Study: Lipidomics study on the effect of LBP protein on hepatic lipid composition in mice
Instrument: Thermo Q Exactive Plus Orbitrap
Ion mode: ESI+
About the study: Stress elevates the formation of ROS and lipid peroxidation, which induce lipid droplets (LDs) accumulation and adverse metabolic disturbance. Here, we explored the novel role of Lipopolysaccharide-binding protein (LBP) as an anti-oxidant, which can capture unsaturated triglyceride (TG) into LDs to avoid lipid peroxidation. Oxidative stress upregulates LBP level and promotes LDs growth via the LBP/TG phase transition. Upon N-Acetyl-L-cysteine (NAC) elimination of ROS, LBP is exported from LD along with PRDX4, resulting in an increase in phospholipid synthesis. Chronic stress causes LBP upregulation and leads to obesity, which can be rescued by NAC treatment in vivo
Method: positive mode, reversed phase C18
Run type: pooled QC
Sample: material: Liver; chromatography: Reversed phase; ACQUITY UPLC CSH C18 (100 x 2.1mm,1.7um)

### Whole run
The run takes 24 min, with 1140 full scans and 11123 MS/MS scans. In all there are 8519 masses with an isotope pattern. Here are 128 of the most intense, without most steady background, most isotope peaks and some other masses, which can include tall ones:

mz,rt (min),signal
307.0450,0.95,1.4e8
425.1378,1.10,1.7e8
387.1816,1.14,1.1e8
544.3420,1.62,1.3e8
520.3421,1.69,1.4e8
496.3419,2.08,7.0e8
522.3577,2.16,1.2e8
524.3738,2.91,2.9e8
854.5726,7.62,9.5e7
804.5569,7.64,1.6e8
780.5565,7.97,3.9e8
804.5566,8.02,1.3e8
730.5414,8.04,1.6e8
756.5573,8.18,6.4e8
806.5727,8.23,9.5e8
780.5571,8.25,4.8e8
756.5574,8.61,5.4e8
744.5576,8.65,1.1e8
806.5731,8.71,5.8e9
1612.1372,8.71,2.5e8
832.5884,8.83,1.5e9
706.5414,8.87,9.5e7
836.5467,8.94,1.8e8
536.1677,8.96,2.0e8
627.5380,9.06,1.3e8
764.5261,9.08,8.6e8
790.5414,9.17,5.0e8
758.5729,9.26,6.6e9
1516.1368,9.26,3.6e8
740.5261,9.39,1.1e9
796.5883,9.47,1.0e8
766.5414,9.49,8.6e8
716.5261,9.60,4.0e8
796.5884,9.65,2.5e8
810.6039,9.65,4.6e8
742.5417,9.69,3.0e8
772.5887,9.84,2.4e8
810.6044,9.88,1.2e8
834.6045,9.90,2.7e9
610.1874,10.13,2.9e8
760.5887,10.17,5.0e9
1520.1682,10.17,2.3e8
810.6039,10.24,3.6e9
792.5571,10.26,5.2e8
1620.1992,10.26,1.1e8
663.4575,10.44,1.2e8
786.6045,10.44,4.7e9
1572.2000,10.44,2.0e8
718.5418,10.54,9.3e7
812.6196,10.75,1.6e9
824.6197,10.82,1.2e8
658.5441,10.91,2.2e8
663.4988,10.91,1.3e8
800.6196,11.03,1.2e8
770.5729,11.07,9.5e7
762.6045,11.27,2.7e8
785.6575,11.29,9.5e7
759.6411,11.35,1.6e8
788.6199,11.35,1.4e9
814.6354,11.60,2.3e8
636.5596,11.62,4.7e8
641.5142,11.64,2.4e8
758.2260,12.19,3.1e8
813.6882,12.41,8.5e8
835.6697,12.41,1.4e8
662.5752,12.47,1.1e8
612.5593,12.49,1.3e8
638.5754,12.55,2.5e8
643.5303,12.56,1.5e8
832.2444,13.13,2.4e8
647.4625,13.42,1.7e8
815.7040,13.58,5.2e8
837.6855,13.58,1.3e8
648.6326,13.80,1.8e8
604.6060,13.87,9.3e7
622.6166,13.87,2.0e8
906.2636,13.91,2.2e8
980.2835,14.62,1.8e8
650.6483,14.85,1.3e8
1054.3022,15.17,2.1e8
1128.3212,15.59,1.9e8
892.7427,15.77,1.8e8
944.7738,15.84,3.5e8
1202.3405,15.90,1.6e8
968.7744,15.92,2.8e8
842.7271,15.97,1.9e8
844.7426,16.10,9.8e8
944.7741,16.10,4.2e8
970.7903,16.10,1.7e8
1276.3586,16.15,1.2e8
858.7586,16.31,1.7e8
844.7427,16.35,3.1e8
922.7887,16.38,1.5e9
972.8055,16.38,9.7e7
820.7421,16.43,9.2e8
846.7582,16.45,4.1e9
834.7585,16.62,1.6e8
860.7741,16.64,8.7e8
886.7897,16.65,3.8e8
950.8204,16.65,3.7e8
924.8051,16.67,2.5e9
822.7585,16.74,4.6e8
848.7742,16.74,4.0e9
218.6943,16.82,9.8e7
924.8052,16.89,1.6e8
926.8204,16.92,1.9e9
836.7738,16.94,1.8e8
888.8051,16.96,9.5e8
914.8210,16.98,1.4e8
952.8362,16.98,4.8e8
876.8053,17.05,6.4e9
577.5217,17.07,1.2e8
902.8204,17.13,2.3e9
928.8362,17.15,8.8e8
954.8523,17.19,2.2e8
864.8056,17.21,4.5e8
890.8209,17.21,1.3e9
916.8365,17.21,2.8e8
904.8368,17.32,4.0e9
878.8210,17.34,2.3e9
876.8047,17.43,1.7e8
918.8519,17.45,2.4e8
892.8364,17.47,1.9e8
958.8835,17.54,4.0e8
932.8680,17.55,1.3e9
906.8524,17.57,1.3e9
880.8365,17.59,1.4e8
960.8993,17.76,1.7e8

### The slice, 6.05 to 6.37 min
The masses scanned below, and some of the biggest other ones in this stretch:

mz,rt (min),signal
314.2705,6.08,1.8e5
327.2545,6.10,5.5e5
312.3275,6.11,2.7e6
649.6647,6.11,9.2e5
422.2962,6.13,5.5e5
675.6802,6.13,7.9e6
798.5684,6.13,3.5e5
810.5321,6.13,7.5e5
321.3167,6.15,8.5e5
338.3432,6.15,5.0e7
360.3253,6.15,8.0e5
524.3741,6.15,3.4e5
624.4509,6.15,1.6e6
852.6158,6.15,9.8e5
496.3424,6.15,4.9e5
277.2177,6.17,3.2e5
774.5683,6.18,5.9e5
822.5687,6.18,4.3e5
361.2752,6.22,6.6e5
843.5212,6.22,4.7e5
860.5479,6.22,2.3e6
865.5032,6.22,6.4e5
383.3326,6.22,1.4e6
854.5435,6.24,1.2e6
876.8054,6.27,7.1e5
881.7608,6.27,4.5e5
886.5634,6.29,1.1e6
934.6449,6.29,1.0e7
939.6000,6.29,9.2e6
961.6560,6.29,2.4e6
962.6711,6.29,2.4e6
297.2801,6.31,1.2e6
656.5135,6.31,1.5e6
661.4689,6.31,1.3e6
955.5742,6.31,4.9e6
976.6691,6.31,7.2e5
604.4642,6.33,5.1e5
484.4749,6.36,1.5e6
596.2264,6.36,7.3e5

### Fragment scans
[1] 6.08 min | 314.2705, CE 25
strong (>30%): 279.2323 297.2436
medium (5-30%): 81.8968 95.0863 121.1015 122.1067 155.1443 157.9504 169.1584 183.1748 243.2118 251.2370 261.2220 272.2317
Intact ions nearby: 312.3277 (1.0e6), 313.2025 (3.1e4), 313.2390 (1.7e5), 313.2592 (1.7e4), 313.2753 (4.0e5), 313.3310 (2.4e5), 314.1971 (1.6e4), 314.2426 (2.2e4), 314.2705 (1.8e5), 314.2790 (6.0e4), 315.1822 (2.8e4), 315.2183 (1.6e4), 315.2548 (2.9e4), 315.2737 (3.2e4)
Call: Composition C18H36NO3+; not identified further. This ion alone may not settle the call.

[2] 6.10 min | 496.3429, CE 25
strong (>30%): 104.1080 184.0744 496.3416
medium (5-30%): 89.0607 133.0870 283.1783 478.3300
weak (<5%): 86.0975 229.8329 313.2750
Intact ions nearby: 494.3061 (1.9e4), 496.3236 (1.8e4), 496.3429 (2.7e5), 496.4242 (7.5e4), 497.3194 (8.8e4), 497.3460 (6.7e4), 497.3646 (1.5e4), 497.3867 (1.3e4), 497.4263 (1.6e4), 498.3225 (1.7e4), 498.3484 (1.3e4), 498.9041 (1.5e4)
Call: Lipid: LPC 16:0 (C24H50NO7P, [M+H]+).
Peak assignments: m/z 86.0975 C5H12N+ | m/z 104.1080 C5H14NO+ | m/z 184.0744 C5H15NO4P+ | m/z 496.3416 C24H51NO7P+ (precursor)

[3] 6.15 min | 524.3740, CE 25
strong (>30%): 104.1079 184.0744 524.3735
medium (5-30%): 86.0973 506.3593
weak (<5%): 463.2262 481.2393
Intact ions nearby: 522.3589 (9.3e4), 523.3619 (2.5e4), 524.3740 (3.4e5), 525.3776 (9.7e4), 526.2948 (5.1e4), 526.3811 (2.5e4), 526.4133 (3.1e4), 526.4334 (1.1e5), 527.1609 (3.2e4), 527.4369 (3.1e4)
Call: Lipid: LPC 18:0 (C26H54NO7P, [M+H]+).
Peak assignments: m/z 86.0973 C5H12N+ | m/z 104.1079 C5H14NO+ | m/z 184.0744 C5H15NO4P+ | m/z 524.3735 C26H55NO7P+ (precursor)

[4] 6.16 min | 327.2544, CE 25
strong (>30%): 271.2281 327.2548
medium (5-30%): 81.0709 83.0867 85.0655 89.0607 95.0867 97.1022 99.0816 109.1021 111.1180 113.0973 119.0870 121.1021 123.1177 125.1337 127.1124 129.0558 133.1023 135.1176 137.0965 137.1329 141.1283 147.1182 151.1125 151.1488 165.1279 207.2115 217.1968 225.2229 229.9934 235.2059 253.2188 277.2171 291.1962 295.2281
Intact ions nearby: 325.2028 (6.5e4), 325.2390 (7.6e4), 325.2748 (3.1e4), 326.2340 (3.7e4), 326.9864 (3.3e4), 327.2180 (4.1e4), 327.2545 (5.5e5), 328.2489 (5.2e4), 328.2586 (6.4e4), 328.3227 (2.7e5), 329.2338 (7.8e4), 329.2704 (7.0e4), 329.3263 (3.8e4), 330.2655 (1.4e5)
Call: Composition C19H35O4+; not identified further.
Peak assignments: m/z 81.0709 C6H9+ | m/z 83.0867 C6H11+ | m/z 85.0655 C5H9O+ | m/z 95.0867 C7H11+ | m/z 97.1022 C7H13+ | m/z 99.0816 C6H11O+ | m/z 109.1021 C8H13+ | m/z 111.1180 C8H15+ | m/z 113.0973 C7H13O+ | m/z 119.0870 C9H11+ | m/z 121.1021 C9H13+ | m/z 123.1177 C9H15+ | m/z 125.1337 C9H17+ | m/z 127.1124 C8H15O+ | m/z 129.0558 C6H9O3+ | m/z 133.1023 C10H13+ | m/z 135.1176 C10H15+ | m/z 137.0965 C9H13O+ | m/z 137.1329 C10H17+ | m/z 141.1283 C9H17O+ | m/z 147.1182 C11H15+ | m/z 151.1125 C10H15O+ | m/z 151.1488 C11H19+ | m/z 165.1279 C11H17O+ | m/z 207.2115 C15H27+ | m/z 217.1968 C16H25+ | m/z 225.2229 C15H29O+ | m/z 253.2188 C16H29O2+ | m/z 271.2281 C16H31O3+ | m/z 295.2281 C18H31O3+ | m/z 327.2548 C19H35O4+ (precursor)

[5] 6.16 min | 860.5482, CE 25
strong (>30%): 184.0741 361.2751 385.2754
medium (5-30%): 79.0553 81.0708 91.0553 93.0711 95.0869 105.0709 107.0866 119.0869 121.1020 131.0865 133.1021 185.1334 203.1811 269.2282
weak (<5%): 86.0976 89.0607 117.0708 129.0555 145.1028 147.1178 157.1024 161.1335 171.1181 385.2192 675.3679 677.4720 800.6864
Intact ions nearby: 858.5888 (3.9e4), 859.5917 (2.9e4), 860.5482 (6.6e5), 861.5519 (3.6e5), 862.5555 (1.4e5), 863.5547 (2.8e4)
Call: Ion C48H79NO10P+, likely [M+H]+ of C48H78NO10P; structure open. Class: Glycerophospholipids.
Peak assignments: m/z 79.0553 C6H7+ | m/z 81.0708 C6H9+ | m/z 86.0976 C5H12N+ | m/z 91.0553 C7H7+ | m/z 93.0711 C7H9+ | m/z 95.0869 C7H11+ | m/z 105.0709 C8H9+ | m/z 107.0866 C8H11+ | m/z 117.0708 C9H9+ | m/z 119.0869 C9H11+ | m/z 121.1020 C9H13+ | m/z 129.0555 C6H9O3+ | m/z 131.0865 C10H11+ | m/z 133.1021 C10H13+ | m/z 147.1178 C11H15+ | m/z 171.1181 C13H15+ | m/z 184.0741 C5H15NO4P+ | m/z 185.1334 C14H17+ | m/z 203.1811 C15H23+ | m/z 269.2282 C20H29+ | m/z 385.2192 C27H29O2+

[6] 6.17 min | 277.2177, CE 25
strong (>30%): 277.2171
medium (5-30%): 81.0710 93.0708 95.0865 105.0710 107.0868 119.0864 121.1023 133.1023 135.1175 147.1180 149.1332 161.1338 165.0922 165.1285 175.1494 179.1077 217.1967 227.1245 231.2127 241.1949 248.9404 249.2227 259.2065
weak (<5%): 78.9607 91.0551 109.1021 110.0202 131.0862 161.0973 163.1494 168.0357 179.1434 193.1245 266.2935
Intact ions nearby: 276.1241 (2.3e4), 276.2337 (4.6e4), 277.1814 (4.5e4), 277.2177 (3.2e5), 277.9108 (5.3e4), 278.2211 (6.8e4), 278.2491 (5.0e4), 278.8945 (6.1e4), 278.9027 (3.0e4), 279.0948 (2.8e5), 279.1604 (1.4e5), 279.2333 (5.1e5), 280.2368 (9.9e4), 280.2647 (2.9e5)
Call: Composition C18H29O2+; not identified further.
Peak assignments: m/z 81.0710 C6H9+ | m/z 91.0551 C7H7+ | m/z 93.0708 C7H9+ | m/z 95.0865 C7H11+ | m/z 105.0710 C8H9+ | m/z 107.0868 C8H11+ | m/z 109.1021 C8H13+ | m/z 119.0864 C9H11+ | m/z 121.1023 C9H13+ | m/z 131.0862 C10H11+ | m/z 133.1023 C10H13+ | m/z 135.1175 C10H15+ | m/z 147.1180 C11H15+ | m/z 149.1332 C11H17+ | m/z 161.0973 C11H13O+ | m/z 161.1338 C12H17+ | m/z 163.1494 C12H19+ | m/z 165.0922 C10H13O2+ | m/z 165.1285 C11H17O+ | m/z 175.1494 C13H19+ | m/z 179.1077 C11H15O2+ | m/z 193.1245 C12H17O2+ | m/z 217.1967 C16H25+ | m/z 231.2127 C17H27+ | m/z 249.2227 C17H29O+ | m/z 277.2171 C18H29O2+ (precursor)

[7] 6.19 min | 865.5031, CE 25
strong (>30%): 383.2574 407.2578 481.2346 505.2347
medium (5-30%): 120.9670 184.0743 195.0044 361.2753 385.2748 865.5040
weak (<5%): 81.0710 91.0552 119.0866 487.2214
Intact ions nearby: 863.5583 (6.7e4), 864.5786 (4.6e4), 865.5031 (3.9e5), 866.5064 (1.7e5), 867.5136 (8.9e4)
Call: Composition C48H75NaO10P+; not identified further.

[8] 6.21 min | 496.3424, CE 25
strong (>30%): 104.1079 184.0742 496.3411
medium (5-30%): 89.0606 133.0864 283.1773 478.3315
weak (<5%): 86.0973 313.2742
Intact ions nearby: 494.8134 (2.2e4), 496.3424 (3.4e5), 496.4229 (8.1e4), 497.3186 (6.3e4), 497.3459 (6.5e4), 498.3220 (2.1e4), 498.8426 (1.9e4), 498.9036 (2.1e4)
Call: Level 3: LPC 16:0 | C24H50NO7P | [M+H]+.
Peak assignments: m/z 86.0973 C5H12N+ | m/z 104.1079 C5H14NO+ | m/z 184.0742 C5H15NO4P+ | m/z 478.3315 C24H49NO6P+ | m/z 496.3411 C24H51NO7P+ (precursor)

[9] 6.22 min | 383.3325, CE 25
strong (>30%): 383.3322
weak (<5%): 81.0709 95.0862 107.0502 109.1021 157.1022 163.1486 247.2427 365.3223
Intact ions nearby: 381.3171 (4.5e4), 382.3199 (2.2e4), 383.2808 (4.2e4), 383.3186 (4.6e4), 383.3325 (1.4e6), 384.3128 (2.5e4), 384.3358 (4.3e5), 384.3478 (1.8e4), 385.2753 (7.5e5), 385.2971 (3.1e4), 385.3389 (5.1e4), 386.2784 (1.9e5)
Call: Composition C27H43O+; not identified further. Class: Steroids and steroid derivatives.
Peak assignments: m/z 81.0709 C6H9+ | m/z 95.0862 C7H11+ | m/z 107.0502 C7H7O+ | m/z 109.1021 C8H13+ | m/z 157.1022 C12H13+ | m/z 163.1486 C12H19+ | m/z 365.3223 C27H41+ | m/z 383.3322 C27H43O+ (precursor)

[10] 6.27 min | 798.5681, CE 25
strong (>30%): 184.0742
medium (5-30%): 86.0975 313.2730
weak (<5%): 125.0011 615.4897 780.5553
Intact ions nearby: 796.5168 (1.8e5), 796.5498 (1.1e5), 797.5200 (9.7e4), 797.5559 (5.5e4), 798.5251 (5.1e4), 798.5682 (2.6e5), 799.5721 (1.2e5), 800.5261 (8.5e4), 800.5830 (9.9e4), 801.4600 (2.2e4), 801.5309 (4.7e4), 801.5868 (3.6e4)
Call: Lipid PC 36:4;O (C44H80NO9P, [M+H]+); chains and positions are not fixed.
Peak assignments: m/z 86.0975 C5H12N+ | m/z 184.0742 C5H15NO4P+

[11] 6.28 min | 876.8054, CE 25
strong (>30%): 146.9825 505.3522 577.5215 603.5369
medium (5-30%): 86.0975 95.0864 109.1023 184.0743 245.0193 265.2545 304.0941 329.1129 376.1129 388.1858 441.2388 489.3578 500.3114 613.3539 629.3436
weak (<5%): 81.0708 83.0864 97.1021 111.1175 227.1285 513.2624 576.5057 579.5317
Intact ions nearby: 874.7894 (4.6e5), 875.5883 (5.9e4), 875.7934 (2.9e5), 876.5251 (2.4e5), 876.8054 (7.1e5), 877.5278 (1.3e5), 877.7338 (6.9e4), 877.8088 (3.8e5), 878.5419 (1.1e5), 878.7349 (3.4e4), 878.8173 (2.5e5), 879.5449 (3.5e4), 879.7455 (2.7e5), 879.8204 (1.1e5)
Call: Composition C55H106NO6+; not identified further.

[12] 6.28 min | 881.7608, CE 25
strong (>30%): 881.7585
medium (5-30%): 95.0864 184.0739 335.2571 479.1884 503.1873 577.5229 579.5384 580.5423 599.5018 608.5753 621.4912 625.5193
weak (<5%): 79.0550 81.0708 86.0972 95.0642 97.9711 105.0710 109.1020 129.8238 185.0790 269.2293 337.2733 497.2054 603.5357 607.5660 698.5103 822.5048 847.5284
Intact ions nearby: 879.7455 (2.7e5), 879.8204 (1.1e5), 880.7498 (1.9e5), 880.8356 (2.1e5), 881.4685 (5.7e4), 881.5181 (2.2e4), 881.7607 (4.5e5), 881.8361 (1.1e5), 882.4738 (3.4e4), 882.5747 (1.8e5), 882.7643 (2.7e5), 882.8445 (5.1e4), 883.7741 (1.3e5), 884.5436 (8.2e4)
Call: Small ions: 109.1020 C8H13+, 105.0710 C8H9+, 95.0864 C7H11+, 86.0972 C5H12N+, 81.0708 C6H9+, 79.0550 C6H7+.

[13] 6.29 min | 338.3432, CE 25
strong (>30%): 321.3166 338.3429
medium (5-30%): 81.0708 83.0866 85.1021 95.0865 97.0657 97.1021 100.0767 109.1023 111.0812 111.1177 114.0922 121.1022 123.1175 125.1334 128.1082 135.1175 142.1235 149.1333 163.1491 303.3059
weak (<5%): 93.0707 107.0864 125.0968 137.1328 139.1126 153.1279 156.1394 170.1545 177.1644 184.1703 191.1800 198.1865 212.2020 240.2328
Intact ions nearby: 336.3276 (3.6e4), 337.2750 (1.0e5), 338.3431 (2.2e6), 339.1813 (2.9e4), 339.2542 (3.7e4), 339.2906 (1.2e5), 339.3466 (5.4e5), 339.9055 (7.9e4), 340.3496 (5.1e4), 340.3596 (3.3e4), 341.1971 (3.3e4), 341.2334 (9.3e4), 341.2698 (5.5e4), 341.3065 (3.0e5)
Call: Ion C22H44NO+, likely [M+H]+ of C22H43NO; structure open. Class: Fatty Acyls.
Peak assignments: m/z 81.0708 C6H9+ | m/z 83.0866 C6H11+ | m/z 85.1021 C6H13+ | m/z 93.0707 C7H9+ | m/z 95.0865 C7H11+ | m/z 97.0657 C6H9O+ | m/z 97.1021 C7H13+ | m/z 100.0767 C5H10NO+ | m/z 107.0864 C8H11+ | m/z 109.1023 C8H13+ | m/z 111.0812 C7H11O+ | m/z 111.1177 C8H15+ | m/z 114.0922 C6H12NO+ | m/z 121.1022 C9H13+ | m/z 123.1175 C9H15+ | m/z 125.0968 C8H13O+ | m/z 125.1334 C9H17+ | m/z 128.1082 C7H14NO+ | m/z 135.1175 C10H15+ | m/z 137.1328 C10H17+ | m/z 139.1126 C9H15O+ | m/z 142.1235 C8H16NO+ | m/z 149.1333 C11H17+ | m/z 153.1279 C10H17O+ | m/z 156.1394 C9H18NO+ | m/z 163.1491 C12H19+ | m/z 170.1545 C10H20NO+ | m/z 177.1644 C13H21+ | m/z 184.1703 C11H22NO+ | m/z 198.1865 C12H24NO+ | m/z 212.2020 C13H26NO+ | m/z 303.3059 C22H39+ | m/z 321.3166 C22H41O+ | m/z 338.3429 C22H44NO+ (precursor)

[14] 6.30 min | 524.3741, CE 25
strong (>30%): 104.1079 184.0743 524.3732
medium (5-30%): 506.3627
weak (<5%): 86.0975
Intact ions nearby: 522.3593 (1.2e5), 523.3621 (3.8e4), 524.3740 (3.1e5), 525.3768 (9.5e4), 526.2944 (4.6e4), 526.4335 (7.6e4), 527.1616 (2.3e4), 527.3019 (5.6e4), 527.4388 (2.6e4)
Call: lysophosphatidylcholine; LPC 18:0; C26H54NO7P; [M+H]+.
Peak assignments: m/z 86.0975 C5H12N+ | m/z 104.1079 C5H14NO+ | m/z 184.0743 C5H15NO4P+ | m/z 506.3627 C26H53NO6P+ | m/z 524.3732 C26H55NO7P+ (precursor)

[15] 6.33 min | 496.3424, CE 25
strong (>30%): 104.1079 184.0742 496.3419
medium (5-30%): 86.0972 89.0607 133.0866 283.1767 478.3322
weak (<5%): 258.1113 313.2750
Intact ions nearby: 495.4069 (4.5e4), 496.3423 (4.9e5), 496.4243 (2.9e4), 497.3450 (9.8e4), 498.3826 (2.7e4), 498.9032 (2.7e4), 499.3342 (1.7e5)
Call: Lipid: LPC 16:0 (C24H50NO7P, [M+H]+).
Peak assignments: m/z 86.0972 C5H12N+ | m/z 104.1079 C5H14NO+ | m/z 184.0742 C5H15NO4P+ | m/z 478.3322 C24H49NO6P+ | m/z 496.3419 C24H51NO7P+ (precursor)

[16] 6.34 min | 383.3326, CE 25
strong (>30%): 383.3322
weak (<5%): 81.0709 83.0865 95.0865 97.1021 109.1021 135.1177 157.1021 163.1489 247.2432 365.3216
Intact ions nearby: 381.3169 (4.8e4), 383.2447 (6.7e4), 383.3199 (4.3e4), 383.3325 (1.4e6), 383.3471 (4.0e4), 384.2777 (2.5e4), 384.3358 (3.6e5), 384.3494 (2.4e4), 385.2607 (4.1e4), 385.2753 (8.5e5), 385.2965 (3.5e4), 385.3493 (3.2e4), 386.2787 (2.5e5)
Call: Composition C27H43O+; not identified further. Class: Steroids and steroid derivatives.
Peak assignments: m/z 81.0709 C6H9+ | m/z 83.0865 C6H11+ | m/z 95.0865 C7H11+ | m/z 97.1021 C7H13+ | m/z 109.1021 C8H13+ | m/z 135.1177 C10H15+ | m/z 157.1021 C12H13+ | m/z 163.1489 C12H19+ | m/z 247.2432 C18H31+ | m/z 383.3322 C27H43O+ (precursor)

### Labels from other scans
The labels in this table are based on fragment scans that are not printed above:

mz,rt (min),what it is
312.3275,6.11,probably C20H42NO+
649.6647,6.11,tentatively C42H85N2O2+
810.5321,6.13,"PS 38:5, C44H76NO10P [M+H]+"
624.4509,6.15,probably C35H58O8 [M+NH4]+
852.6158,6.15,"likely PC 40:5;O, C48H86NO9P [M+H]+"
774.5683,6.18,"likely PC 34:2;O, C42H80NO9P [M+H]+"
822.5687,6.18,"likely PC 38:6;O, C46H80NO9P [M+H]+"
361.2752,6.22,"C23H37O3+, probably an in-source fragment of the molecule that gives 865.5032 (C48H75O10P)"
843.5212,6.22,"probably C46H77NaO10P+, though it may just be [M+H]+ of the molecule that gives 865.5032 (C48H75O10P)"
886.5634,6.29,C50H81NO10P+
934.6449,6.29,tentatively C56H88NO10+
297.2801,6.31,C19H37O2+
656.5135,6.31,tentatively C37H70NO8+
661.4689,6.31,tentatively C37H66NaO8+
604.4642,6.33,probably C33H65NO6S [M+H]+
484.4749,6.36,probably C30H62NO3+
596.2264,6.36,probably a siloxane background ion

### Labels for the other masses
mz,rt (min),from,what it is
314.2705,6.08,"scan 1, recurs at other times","probably C18H36NO3+ (perhaps background, or a peak's tail)"
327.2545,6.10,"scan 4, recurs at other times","C19H35O4+ (perhaps background, or a peak's tail)"
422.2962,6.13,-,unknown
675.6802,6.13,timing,probably [2M+H]+ of the molecule that gives 338.3432 (C22H43NO)
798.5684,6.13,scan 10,"PC 36:4;O, C44H80NO9P [M+H]+"
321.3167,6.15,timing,probably [M+H-NH3]+ of the molecule that gives 338.3432 (C22H43NO)
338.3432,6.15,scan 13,probably C22H43NO [M+H]+
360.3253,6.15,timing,probably [M+Na]+ of the molecule that gives 338.3432 (C22H43NO)
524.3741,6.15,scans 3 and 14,"LPC 18:0, C26H54NO7P [M+H]+"
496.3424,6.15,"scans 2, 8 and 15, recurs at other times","LPC 16:0, C24H50NO7P [M+H]+ (perhaps background, or a peak's tail)"
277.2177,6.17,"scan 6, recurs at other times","C18H29O2+ (perhaps background, or a peak's tail)"
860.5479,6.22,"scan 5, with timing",probably [M+NH4]+ of the molecule that gives 865.5032 (C48H75O10P)
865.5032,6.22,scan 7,"probably C48H75NaO10P+, which with 860.5479 and 361.2752 fits [M+Na]+ of C48H75O10P"
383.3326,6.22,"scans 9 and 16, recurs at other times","C27H43O+ (perhaps background, or a peak's tail)"
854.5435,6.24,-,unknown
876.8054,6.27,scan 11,probably C55H106NO6+
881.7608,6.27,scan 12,unknown
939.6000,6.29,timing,probably [M+Na]+ of the molecule that gives 934.6449 (tentatively C56H84O10)
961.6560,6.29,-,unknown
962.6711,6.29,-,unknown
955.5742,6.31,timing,probably [M+K]+ of the molecule that gives 934.6449 (tentatively C56H84O10)
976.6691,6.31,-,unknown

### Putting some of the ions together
- At 6.15 min, 4 masses probably come from one molecule, C22H43NO: 338.3432 [M+H]+, 360.3253 [M+Na]+, 675.6802 [2M+H]+ and 321.3167 [M+H-NH3]+.
- At 6.22 min, 3 masses probably come from one molecule, C48H75O10P: 865.5032 [M+Na]+, 860.5479 [M+NH4]+ and 361.2752 fragment.
- At 6.29 min, 3 masses probably come from one molecule, C56H84O10: 934.6449 [M+NH4]+, 939.6000 [M+Na]+ and 955.5742 [M+K]+.